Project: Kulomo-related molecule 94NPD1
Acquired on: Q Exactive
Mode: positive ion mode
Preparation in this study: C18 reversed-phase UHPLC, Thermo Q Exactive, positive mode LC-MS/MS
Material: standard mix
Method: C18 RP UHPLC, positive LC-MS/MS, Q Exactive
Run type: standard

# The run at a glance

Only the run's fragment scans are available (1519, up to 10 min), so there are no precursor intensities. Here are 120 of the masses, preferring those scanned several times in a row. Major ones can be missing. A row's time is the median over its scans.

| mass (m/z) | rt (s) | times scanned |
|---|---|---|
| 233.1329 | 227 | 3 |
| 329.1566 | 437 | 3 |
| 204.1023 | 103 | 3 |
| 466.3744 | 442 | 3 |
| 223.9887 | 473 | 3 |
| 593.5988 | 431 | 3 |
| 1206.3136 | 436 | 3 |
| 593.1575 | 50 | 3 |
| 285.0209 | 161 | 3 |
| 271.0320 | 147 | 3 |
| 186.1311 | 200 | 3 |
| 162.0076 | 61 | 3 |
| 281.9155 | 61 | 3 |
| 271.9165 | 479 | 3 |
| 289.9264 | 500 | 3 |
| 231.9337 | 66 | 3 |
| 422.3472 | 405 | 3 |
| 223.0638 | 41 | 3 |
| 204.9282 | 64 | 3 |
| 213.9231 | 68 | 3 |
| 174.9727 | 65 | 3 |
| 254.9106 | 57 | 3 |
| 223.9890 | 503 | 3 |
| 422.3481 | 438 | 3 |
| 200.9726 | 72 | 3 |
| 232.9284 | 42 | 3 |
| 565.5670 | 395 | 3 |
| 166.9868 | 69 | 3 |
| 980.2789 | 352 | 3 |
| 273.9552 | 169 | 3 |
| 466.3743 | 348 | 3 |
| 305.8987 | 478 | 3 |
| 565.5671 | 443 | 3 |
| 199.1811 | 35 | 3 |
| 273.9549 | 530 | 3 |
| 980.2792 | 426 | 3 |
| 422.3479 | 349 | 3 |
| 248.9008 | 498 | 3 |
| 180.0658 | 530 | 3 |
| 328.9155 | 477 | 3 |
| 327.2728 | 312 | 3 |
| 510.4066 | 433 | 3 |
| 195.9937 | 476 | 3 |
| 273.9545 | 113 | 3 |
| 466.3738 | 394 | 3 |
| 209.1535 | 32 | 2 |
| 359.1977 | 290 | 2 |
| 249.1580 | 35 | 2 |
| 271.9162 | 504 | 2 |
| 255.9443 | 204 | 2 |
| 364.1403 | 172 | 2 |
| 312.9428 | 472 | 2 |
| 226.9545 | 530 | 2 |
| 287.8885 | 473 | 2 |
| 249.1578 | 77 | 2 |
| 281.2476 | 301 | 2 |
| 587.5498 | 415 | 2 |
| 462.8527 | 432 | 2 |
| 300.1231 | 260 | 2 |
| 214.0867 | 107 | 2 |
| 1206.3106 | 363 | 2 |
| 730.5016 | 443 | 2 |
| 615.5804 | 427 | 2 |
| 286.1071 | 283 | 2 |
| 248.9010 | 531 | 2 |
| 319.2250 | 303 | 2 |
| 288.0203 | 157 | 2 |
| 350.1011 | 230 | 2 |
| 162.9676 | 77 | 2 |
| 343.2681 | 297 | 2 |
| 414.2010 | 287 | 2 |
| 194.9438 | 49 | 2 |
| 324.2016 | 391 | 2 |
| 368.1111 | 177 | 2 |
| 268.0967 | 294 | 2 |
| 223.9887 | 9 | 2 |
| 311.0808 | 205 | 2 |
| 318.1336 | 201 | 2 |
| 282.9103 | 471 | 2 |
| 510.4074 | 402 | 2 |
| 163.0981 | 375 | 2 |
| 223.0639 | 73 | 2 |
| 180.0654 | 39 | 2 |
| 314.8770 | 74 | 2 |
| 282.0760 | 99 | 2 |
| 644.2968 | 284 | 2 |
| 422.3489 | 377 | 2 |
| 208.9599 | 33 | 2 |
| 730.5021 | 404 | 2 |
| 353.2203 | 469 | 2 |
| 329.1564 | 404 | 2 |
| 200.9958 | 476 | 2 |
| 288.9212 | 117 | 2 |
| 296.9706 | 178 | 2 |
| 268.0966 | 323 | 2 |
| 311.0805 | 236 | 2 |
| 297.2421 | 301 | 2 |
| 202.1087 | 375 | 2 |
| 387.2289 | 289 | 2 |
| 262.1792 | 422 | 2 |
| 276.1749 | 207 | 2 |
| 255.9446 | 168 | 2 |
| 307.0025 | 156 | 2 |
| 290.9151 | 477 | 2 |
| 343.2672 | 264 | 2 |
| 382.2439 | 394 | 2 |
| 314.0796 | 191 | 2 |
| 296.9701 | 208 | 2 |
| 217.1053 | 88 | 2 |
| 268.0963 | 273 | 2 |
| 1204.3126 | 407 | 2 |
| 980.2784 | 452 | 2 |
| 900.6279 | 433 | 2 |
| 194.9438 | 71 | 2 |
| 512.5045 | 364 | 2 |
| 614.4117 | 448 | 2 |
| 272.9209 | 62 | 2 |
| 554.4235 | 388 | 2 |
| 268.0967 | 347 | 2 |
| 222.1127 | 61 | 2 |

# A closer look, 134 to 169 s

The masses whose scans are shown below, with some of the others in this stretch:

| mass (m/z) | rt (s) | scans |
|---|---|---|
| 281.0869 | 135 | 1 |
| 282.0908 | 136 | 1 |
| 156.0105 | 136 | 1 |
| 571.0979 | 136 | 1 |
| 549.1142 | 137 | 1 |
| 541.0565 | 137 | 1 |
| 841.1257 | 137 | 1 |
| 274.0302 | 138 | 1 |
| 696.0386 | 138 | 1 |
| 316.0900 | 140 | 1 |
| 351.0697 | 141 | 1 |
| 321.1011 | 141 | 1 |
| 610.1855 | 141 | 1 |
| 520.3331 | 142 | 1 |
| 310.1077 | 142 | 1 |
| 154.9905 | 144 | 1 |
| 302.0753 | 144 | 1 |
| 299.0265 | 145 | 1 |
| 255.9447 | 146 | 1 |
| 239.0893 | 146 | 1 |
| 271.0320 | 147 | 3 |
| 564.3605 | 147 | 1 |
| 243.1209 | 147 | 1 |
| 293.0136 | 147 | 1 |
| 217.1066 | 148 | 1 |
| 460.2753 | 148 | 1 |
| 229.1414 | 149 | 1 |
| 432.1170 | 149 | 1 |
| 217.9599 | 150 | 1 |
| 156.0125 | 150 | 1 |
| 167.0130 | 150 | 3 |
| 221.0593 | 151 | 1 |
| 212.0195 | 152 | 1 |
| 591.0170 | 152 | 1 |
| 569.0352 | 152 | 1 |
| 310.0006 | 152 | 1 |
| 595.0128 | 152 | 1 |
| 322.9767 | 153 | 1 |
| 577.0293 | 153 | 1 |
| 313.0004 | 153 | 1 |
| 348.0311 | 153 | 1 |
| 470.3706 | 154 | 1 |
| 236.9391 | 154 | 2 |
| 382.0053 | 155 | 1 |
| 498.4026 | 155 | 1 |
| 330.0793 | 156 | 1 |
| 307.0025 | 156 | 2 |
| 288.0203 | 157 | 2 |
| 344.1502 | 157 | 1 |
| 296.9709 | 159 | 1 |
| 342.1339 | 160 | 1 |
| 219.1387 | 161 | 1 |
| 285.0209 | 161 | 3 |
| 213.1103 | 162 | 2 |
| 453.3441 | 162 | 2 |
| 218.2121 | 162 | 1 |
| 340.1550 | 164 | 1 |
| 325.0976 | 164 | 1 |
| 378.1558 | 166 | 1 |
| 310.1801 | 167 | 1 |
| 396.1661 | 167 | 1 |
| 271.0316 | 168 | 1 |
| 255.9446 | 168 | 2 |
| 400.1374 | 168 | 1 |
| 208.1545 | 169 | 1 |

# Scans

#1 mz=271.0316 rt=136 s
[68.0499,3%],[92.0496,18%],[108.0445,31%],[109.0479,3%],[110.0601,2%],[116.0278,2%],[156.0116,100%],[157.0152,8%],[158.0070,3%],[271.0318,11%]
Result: Level 2: sulfamethizole | C9H10N4O2S2 | [M+H]+ | Cc1nnc(NS(=O)(=O)c2ccc(N)cc2)s1. (Benzenoids / Benzene and substituted derivatives).
Fragment ions: 271.0318 = precursor | 156.0116 = C6H6NO2S+ | 116.0278 = C3H6N3S+ | 108.0445 = C6H6NO+ | 92.0496 = C6H6N+

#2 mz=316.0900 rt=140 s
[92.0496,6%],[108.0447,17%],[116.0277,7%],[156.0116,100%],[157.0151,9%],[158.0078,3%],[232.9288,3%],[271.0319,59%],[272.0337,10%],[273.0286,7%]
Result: Precursor loses C2H7N to 271.0319. Small ions: 108.0447 C6H6NO+, 92.0496 C6H6N+. Ranked ion formulas (unconfirmed): C13H13F3N3O3+ 0.20.

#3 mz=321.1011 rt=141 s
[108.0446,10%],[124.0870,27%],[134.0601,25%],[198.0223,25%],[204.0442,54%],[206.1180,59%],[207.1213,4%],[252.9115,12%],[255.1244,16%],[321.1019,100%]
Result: [M+H]+ of C14H16N4O3S; best candidate, uncertain: N4-Acetylsulfamethazine, CC(=O)Nc1ccc(S(=O)(=O)Nc2nc(C)cc(C)n2)cc1. (p = 0.70). Likely class: Benzene and substituted derivatives.
Fragment ions: 321.1019 = precursor | 255.1244 = C14H15N4O+ (H2O2S lost) | 206.1180 = C12H16NO2+ | 204.0442 = C6H10N3O3S+ | 198.0223 = C8H8NO3S+ | 134.0601 = C8H8NO+ | 124.0870 = C6H10N3+ | 108.0446 = C6H6NO+
Structure candidates for C14H16N4O3S [M+H]+, most likely first: 70% N4-Acetylsulfamethazine, CC(=O)Nc1ccc(S(=O)(=O)Nc2nc(C)cc(C)n2)cc1 | 7% CC(=O)Nc1ccc(S(=O)(=O)Nc2cc(C)nc(C)n2)cc1 | 23% none of these

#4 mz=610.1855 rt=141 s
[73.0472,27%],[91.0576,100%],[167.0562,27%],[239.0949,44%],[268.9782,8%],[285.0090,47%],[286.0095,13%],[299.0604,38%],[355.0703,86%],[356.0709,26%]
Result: Likely siloxane background ion. (p = 0.95)

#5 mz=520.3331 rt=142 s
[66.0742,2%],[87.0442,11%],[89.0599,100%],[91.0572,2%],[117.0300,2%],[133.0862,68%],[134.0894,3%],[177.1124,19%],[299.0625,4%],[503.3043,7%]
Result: Putatively undecaethylene glycol (C22H46O12, [M+NH4]+): OCCOCCOCCOCCOCCOCCOCCOCCOCCOCCOCCO A positional isomer or stereoisomer could give the same spectrum.
Fragment ions: 503.3043 = C22H47O12+ (NH3 lost) | 177.1124 = C8H17O4+ | 133.0862 = C6H13O3+ | 89.0599 = C4H9O2+ | 87.0442 = C4H7O2+

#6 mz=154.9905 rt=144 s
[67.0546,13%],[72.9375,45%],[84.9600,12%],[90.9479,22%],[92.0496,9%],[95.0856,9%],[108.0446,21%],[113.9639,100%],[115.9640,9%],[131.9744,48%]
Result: Likely inorganic or metal-containing ion. (p = 0.80)

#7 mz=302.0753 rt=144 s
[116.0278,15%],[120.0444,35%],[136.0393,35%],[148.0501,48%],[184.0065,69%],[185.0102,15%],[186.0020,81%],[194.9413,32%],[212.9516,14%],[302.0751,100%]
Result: Not annotated.

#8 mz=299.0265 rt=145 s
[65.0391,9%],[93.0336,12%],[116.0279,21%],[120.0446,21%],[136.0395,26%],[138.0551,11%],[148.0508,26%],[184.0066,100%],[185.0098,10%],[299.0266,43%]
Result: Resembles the [M+H]+ spectrum of sulfamethizole (Cc1nnc(NS(=O)(=O)c2ccc(N)cc2)s1, m/z 271.0318); the precursor differs by +CO. Likely C10H10N4O3S2, observed as [M+H]+. Treat the relationship as a lead only.
Fragment ions: 299.0266 = precursor | 184.0066 = C7H6NO3S+ | 148.0508 = C7H6N3O+ | 138.0551 = C7H8NO2+ | 136.0395 = C7H6NO2+ | 120.0446 = C7H6NO+ | 116.0279 = C3H6N3S+ | 93.0336 = C6H5O+ | 65.0391 = C5H5+

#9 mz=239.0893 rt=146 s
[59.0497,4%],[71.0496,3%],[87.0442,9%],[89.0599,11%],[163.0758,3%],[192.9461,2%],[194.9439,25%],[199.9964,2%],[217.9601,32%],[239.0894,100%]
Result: Small ions: 89.0599 C4H9O2+, 87.0442 C4H7O2+, 71.0496 C4H7O+, 59.0497 C3H7O+. Possible markers: 89.0599 (polyethylene glycol unit).

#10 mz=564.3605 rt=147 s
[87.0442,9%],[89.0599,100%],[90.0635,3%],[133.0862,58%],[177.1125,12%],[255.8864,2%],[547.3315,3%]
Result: C24H50O13, [M+NH4]+: dodecaethylene glycol or an isomer (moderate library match). O(CCOCCOCCOCCO)CCOCCOCCOCCOCCOCCOCCOCCO.
Fragment ions: 547.3315 = C24H51O13+ (NH3 lost) | 177.1125 = C8H17O4+ | 133.0862 = C6H13O3+ | 89.0599 = C4H9O2+ | 87.0442 = C4H7O2+

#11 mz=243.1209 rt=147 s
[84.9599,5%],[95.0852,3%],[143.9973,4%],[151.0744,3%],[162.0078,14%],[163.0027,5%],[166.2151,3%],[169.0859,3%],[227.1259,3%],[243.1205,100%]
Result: Small ions: 95.0852 C7H11+.

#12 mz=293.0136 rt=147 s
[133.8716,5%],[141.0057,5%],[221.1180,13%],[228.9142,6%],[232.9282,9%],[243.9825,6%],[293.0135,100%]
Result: Appears at about the same time as scan 1, and the two masses fit one molecule, C9H10N4O2S2, as [M+H]+ there and [M+Na]+ here. The ion is then C9H10N4NaO2S2+.

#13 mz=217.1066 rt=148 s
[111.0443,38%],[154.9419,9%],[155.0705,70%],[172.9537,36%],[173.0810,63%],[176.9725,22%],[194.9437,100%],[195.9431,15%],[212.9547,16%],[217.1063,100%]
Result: Ion formula probably C10H17O5+. This spectrum alone may not be enough to confirm it.

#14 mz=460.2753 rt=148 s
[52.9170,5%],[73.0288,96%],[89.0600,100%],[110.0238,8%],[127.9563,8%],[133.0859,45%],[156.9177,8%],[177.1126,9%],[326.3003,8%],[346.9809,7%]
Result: C19H42NO11+; most likely C19H38O11 as [M+NH4]+. No structure assigned. (p = 0.94). Likely class: Carboxylic acids and derivatives.
Fragment ions: 177.1126 = C8H17O4+ | 133.0859 = C6H13O3+ | 89.0600 = C4H9O2+ | 73.0288 = C3H5O2+
Structure candidates for C19H38O11 [M+NH4]+, most likely first: 21% O=COCCOCCOCCOCCOCCOCCOCCOCCOCCO (in silico) | 79% none of these

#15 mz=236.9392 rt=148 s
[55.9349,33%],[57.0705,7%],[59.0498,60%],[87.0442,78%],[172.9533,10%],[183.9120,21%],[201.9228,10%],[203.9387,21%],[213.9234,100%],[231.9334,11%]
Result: Likely inorganic or metal-containing ion. (p = 0.80)

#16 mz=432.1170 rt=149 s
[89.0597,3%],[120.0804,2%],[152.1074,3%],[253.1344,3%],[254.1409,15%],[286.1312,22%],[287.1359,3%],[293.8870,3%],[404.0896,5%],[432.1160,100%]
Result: Small ions: 152.1074 C9H14NO+, 120.0804 C8H10N+, 89.0597 C4H9O2+.

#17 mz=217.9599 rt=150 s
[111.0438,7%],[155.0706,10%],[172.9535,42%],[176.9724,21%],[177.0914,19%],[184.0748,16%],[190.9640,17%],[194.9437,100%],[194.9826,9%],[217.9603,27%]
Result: Likely inorganic or metal-containing ion. (p = 0.80)

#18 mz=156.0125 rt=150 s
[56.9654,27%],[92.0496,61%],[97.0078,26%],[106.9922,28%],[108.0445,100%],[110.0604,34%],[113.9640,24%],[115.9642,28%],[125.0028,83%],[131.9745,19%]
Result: Ion formula probably C6H6NO2S+. This spectrum alone may not be enough to confirm it. Some main peaks are unassigned, so the spectrum may be mixed.

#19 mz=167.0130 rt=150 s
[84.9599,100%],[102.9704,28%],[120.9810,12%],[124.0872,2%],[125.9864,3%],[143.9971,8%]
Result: Likely inorganic or metal-containing ion. (p = 0.80)

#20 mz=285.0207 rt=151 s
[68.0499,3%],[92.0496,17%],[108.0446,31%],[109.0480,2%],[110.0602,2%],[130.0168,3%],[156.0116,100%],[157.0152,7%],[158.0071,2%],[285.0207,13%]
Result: Composition C10H10ClN4O2S+; not identified further. (p = 1.00). Likely class: Benzene and substituted derivatives.
Fragment ions: 285.0207 = precursor | 156.0116 = C6H6NO2S+ | 108.0446 = C6H6NO+ | 92.0496 = C6H6N+

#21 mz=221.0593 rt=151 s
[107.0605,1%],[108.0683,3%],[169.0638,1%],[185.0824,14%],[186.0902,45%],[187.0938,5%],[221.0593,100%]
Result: C10H10ClN4+; most likely C10H9ClN4 as [M+H]+. No structure assigned. (p = 0.98).
Fragment ions: 221.0593 = precursor | 186.0902 = C10H10N4+• | 185.0824 = C10H9N4+ (HCl lost)
Structure candidates for C10H9ClN4 [M+H]+, most likely first: 15% 4-N-(6-chloropyridazin-3-yl)benzene-1,4-diamine, Nc1ccc(Nc2ccc(Cl)nn2)cc1 | 4% 4-N-(5-chloropyrimidin-2-yl)benzene-1,4-diamine, Nc1ccc(Nc2ncc(Cl)cn2)cc1 | 3% Nc1ccc(Nc2nccc(Cl)n2)cc1 (in silico) | 78% none of these

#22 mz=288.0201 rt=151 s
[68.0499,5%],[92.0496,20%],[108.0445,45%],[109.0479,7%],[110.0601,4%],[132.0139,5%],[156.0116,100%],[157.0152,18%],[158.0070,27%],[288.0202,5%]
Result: [M+H]+ of C10H10ClN3O3S; best candidate, uncertain: Cc1onc(NS(=O)(=O)c2ccc(N)cc2)c1Cl. (p = 0.67).
Fragment ions: 288.0202 = precursor | 156.0116 = C6H6NO2S+ | 108.0445 = C6H6NO+ | 92.0496 = C6H6N+ | 68.0499 = C4H6N+
Structure candidates for C10H10ClN3O3S [M+H]+, most likely first: 67% Cc1onc(NS(=O)(=O)c2ccc(N)cc2)c1Cl | 33% none of these

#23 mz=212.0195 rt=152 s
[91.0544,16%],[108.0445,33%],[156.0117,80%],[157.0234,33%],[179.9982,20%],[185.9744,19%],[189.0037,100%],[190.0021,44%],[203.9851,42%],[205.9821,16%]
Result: Reads as iron adduct ion (FeC8H14NS+). (p = 0.88)

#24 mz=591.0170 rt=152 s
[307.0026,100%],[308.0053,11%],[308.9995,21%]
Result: Composition C20H18Cl2N8NaO4S2+; not identified further. (p = 0.97)

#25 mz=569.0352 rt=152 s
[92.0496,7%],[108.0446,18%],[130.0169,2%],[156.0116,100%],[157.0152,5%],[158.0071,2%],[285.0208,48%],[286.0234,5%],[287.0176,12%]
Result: Composition C20H19Cl2N8O4S2+; not identified further. (p = 1.00). Likely class: Benzene and substituted derivatives.
Fragment ions: 108.0446 = C6H6NO+ | 92.0496 = C6H6N+

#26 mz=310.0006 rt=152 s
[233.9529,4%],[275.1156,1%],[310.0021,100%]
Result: Elutes with scan 22, and the two masses fit one molecule, C10H10ClN3O3S, as [M+H]+ there and [M+Na]+ here. So this ion is probably C10H10ClN3NaO3S+.

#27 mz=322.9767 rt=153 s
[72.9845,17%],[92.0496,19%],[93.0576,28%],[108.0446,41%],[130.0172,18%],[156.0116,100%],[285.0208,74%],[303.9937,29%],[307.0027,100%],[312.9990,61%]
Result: Composition C10H9ClKN4O2S+; not identified further. Another ion of the same compound would help confirm this. Some main peaks are unassigned, so the spectrum may be mixed.

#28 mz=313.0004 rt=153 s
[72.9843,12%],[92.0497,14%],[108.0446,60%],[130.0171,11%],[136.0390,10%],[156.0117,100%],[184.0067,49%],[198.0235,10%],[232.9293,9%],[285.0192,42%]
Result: Small ions: 92.0497 C6H6N+. Ranked ion formulas (unconfirmed): C12H7ClFN2O5+ 0.30.

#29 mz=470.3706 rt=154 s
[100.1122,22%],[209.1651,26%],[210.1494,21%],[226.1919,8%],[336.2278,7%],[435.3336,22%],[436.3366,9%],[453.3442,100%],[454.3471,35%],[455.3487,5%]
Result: C24H48N5O4+; most likely C24H44N4O4 as [M+NH4]+. No structure assigned. (p = 0.81). Likely class: Lactams.
Fragment ions: 453.3442 = C24H45N4O4+ (NH3 lost) | 435.3336 = C24H43N4O3+ (H2O + NH3 lost) | 226.1919 = C12H24N3O+ | 210.1494 = C12H20NO2+ | 209.1651 = C12H21N2O+ | 100.1122 = C6H14N+
Structure candidates for C24H44N4O4 [M+NH4]+, most likely first: 58% O=C1CCCCC(=O)NCCCCCCNC(=O)CCCCC(=O)NCCCCCCN1 | 42% none of these

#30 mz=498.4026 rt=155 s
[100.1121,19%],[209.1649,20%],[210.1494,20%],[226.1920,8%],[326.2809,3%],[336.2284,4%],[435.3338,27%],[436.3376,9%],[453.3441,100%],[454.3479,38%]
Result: Precursor loses C2H7N to 453.3441. Small ions: 100.1121 C6H14N+.

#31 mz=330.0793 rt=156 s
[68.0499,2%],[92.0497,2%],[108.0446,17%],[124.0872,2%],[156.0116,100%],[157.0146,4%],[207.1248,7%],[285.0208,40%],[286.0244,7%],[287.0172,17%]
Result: Precursor loses C2H7N to 285.0208. Ranked ion formulas (unconfirmed): C9H20N3O6S2+ 0.09.

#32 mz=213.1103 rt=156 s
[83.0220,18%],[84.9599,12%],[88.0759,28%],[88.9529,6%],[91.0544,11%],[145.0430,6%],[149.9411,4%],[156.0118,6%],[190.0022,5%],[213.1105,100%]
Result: Ion formula probably C9H18NaO4+. Another ion of the same compound would help confirm this.

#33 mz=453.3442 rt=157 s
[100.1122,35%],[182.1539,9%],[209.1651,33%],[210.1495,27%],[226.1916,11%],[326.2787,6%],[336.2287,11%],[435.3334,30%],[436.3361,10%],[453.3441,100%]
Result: Composition C24H45N4O4+; not identified further. (p = 1.00). Likely class: Lactams.
Fragment ions: 453.3441 = precursor | 435.3334 = C24H43N4O3+ (H2O lost) | 336.2287 = C18H30N3O3+ | 326.2787 = C18H36N3O2+ | 226.1916 = C12H24N3O+ | 210.1495 = C12H20NO2+ | 209.1651 = C12H21N2O+ | 182.1539 = C11H20NO+ | 100.1122 = C6H14N+

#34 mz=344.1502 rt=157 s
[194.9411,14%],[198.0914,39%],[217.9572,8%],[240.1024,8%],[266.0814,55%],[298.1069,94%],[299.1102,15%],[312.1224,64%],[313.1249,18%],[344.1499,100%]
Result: C19H22NO5+; most likely C19H21NO5 as [M+H]+. No structure assigned. (p = 0.91).
Fragment ions: 344.1499 = precursor | 312.1224 = C18H18NO4+ (CH4O lost) | 298.1069 = C17H16NO4+ (C2H6O lost) | 266.0814 = C16H12NO3+ | 240.1024 = C15H14NO2+ | 198.0914 = C13H12NO+

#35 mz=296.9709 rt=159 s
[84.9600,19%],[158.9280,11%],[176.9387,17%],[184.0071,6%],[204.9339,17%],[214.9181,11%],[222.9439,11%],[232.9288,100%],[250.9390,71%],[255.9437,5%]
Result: Likely inorganic or metal-containing ion. (p = 0.80)

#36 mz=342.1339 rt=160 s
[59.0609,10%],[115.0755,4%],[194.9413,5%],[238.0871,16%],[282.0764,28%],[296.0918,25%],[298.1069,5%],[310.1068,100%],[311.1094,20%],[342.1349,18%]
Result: Ion formula probably C19H20NO5+. (p = 0.60).
Fragment ions: 342.1349 = precursor | 310.1068 = C18H16NO4+ (CH4O lost) | 298.1069 = C17H16NO4+ (C2H4O lost) | 296.0918 = C17H14NO4+ (C2H6O lost) | 282.0764 = C16H12NO4+ (C3H8O lost) | 238.0871 = C15H12NO2+ | 115.0755 = C6H11O2+

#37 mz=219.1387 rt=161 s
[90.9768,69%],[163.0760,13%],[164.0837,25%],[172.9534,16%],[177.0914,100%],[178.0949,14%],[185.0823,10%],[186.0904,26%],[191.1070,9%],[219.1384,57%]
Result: C14H19O2+; most likely C14H18O2 as [M+H]+. No structure assigned. (p = 0.70).
Fragment ions: 219.1384 = precursor | 191.1070 = C12H15O2+ (C2H4 lost) | 177.0914 = C11H13O2+ (C3H6 lost) | 164.0837 = C10H12O2+• | 163.0760 = C10H11O2+ (C4H8 lost)
Structure candidates for C14H18O2 [M+H]+, most likely first: 37% 2,2,7,7-tetramethyl-3,6-dihydrofuro[3,2-g][1]benzofuran, CC1(C)Cc2ccc3c(c2O1)OC(C)(C)C3 | 16% 2,2-dimethyl-7-(2-methylprop-2-enoxy)-3H-1-benzofuran, C=C(C)COc1cccc2c1OC(C)(C)C2 | 6% 3,8-dimethyl-2,3,4,7,8,9-hexahydropyrano[2,3-g]chromene, CC1COc2cc3c(cc2C1)OCC(C)C3 | 41% none of these

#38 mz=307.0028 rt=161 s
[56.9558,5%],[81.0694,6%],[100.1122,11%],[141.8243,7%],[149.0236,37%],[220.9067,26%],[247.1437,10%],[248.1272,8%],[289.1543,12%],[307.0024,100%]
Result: Composition C10H9ClN4NaO2S+; not identified further. Another ion of the same compound would help confirm this.

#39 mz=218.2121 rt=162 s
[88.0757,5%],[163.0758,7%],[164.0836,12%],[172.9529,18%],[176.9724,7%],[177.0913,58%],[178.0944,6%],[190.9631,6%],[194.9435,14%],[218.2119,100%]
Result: Composition C12H28NO2+; not identified further. Some main peaks are unassigned, so the spectrum may be mixed.

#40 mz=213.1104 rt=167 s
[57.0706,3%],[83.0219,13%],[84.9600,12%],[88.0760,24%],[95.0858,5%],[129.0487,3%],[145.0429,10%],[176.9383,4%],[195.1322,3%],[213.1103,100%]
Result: Composition C9H18NaO4+; not identified further. Another ion of the same compound would help confirm this.

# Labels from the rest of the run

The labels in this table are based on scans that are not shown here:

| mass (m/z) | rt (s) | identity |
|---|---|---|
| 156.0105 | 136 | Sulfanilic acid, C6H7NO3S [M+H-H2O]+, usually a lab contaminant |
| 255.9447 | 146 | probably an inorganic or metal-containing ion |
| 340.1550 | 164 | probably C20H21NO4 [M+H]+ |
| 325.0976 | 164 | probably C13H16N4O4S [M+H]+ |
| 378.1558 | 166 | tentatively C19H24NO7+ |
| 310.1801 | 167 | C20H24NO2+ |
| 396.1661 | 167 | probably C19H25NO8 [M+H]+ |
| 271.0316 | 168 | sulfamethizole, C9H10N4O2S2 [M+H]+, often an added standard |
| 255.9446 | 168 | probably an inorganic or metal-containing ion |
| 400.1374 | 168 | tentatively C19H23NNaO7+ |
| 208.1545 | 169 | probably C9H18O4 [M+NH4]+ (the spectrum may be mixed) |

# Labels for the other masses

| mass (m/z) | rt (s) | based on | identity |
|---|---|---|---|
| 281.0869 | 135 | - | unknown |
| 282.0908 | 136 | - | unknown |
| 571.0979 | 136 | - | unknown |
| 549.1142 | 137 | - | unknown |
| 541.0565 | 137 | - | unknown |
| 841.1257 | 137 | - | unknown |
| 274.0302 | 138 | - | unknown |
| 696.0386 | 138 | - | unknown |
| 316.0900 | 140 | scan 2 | unknown |
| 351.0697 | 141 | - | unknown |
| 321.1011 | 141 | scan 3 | tentatively N4-Acetylsulfamethazine, C14H16N4O3S [M+H]+ |
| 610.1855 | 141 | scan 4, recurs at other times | probably a siloxane background ion (perhaps background, or a peak's tail) |
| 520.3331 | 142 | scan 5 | putatively undecaethylene glycol, C22H46O12 [M+NH4]+, usually a lab contaminant |
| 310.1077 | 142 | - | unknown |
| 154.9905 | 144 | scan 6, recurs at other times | probably an inorganic or metal-containing ion (perhaps background, or a peak's tail) |
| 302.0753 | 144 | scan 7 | unknown |
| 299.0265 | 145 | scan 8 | probably C10H10N4O3S2 [M+H]+ |
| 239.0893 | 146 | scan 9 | unknown |
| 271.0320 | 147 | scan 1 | putatively sulfamethizole, C9H10N4O2S2 [M+H]+, often an added standard |
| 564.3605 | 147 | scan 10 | tentatively dodecaethylene glycol or an isomer, C24H50O13 [M+NH4]+, usually a lab contaminant |
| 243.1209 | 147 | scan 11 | unknown |
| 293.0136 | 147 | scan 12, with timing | probably [M+Na]+ of the molecule that gives 271.0320 (putatively sulfamethizole), often an added standard |
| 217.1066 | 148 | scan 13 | tentatively C10H17O5+ |
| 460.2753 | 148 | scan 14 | probably C19H38O11 [M+NH4]+ |
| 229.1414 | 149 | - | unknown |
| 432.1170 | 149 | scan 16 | unknown |
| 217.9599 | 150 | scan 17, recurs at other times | probably an inorganic or metal-containing ion (perhaps background, or a peak's tail) |
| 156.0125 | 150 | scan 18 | tentatively C6H6NO2S+ (the spectrum may be mixed) |
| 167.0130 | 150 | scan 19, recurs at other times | probably an inorganic or metal-containing ion (perhaps background, or a peak's tail) |
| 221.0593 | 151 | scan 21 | probably C10H9ClN4 [M+H]+ |
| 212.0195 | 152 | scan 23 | probably an iron adduct ion |
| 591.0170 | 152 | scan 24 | C20H18Cl2N8NaO4S2+ |
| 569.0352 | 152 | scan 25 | C20H19Cl2N8O4S2+ |
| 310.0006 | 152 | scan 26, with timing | probably [M+Na]+ of the molecule that gives 288.0203 (tentatively Cc1onc(NS(=O)(=O)c2ccc(N)cc2)c1Cl), often an added standard |
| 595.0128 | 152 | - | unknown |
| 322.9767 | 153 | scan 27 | probably C10H9ClKN4O2S+ (the spectrum may be mixed) |
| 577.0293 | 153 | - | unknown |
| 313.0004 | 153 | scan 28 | unknown |
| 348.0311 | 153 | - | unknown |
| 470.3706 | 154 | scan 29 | probably C24H44N4O4 [M+NH4]+ |
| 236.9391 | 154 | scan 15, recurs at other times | probably an inorganic or metal-containing ion (perhaps background, or a peak's tail) |
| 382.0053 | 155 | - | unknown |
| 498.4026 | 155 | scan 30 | unknown |
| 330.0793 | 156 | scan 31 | unknown |
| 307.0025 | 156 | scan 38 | probably C10H9ClN4NaO2S+ |
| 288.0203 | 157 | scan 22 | tentatively Cc1onc(NS(=O)(=O)c2ccc(N)cc2)c1Cl, C10H10ClN3O3S [M+H]+, often an added standard |
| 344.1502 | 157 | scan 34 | probably C19H21NO5 [M+H]+ |
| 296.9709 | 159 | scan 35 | probably an inorganic or metal-containing ion |
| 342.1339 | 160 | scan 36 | tentatively C19H20NO5+ |
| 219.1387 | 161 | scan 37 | probably C14H18O2 [M+H]+ |
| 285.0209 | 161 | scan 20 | C10H10ClN4O2S+ |
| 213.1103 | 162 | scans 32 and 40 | tentatively C9H18NaO4+ |
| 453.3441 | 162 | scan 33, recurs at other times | C24H45N4O4+ (perhaps background, or a peak's tail) |
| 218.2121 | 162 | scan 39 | probably C12H28NO2+ (the spectrum may be mixed) |

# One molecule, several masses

- At 147 s, 2 masses probably come from one molecule, putatively sulfamethizole (C9H10N4O2S2), often an added standard: 271.0320 [M+H]+ and 293.0136 [M+Na]+.
- At 157 s, 2 masses probably come from one molecule, tentatively Cc1onc(NS(=O)(=O)c2ccc(N)cc2)c1Cl (C10H10ClN3O3S), often an added standard: 288.0203 [M+H]+ and 310.0006 [M+Na]+.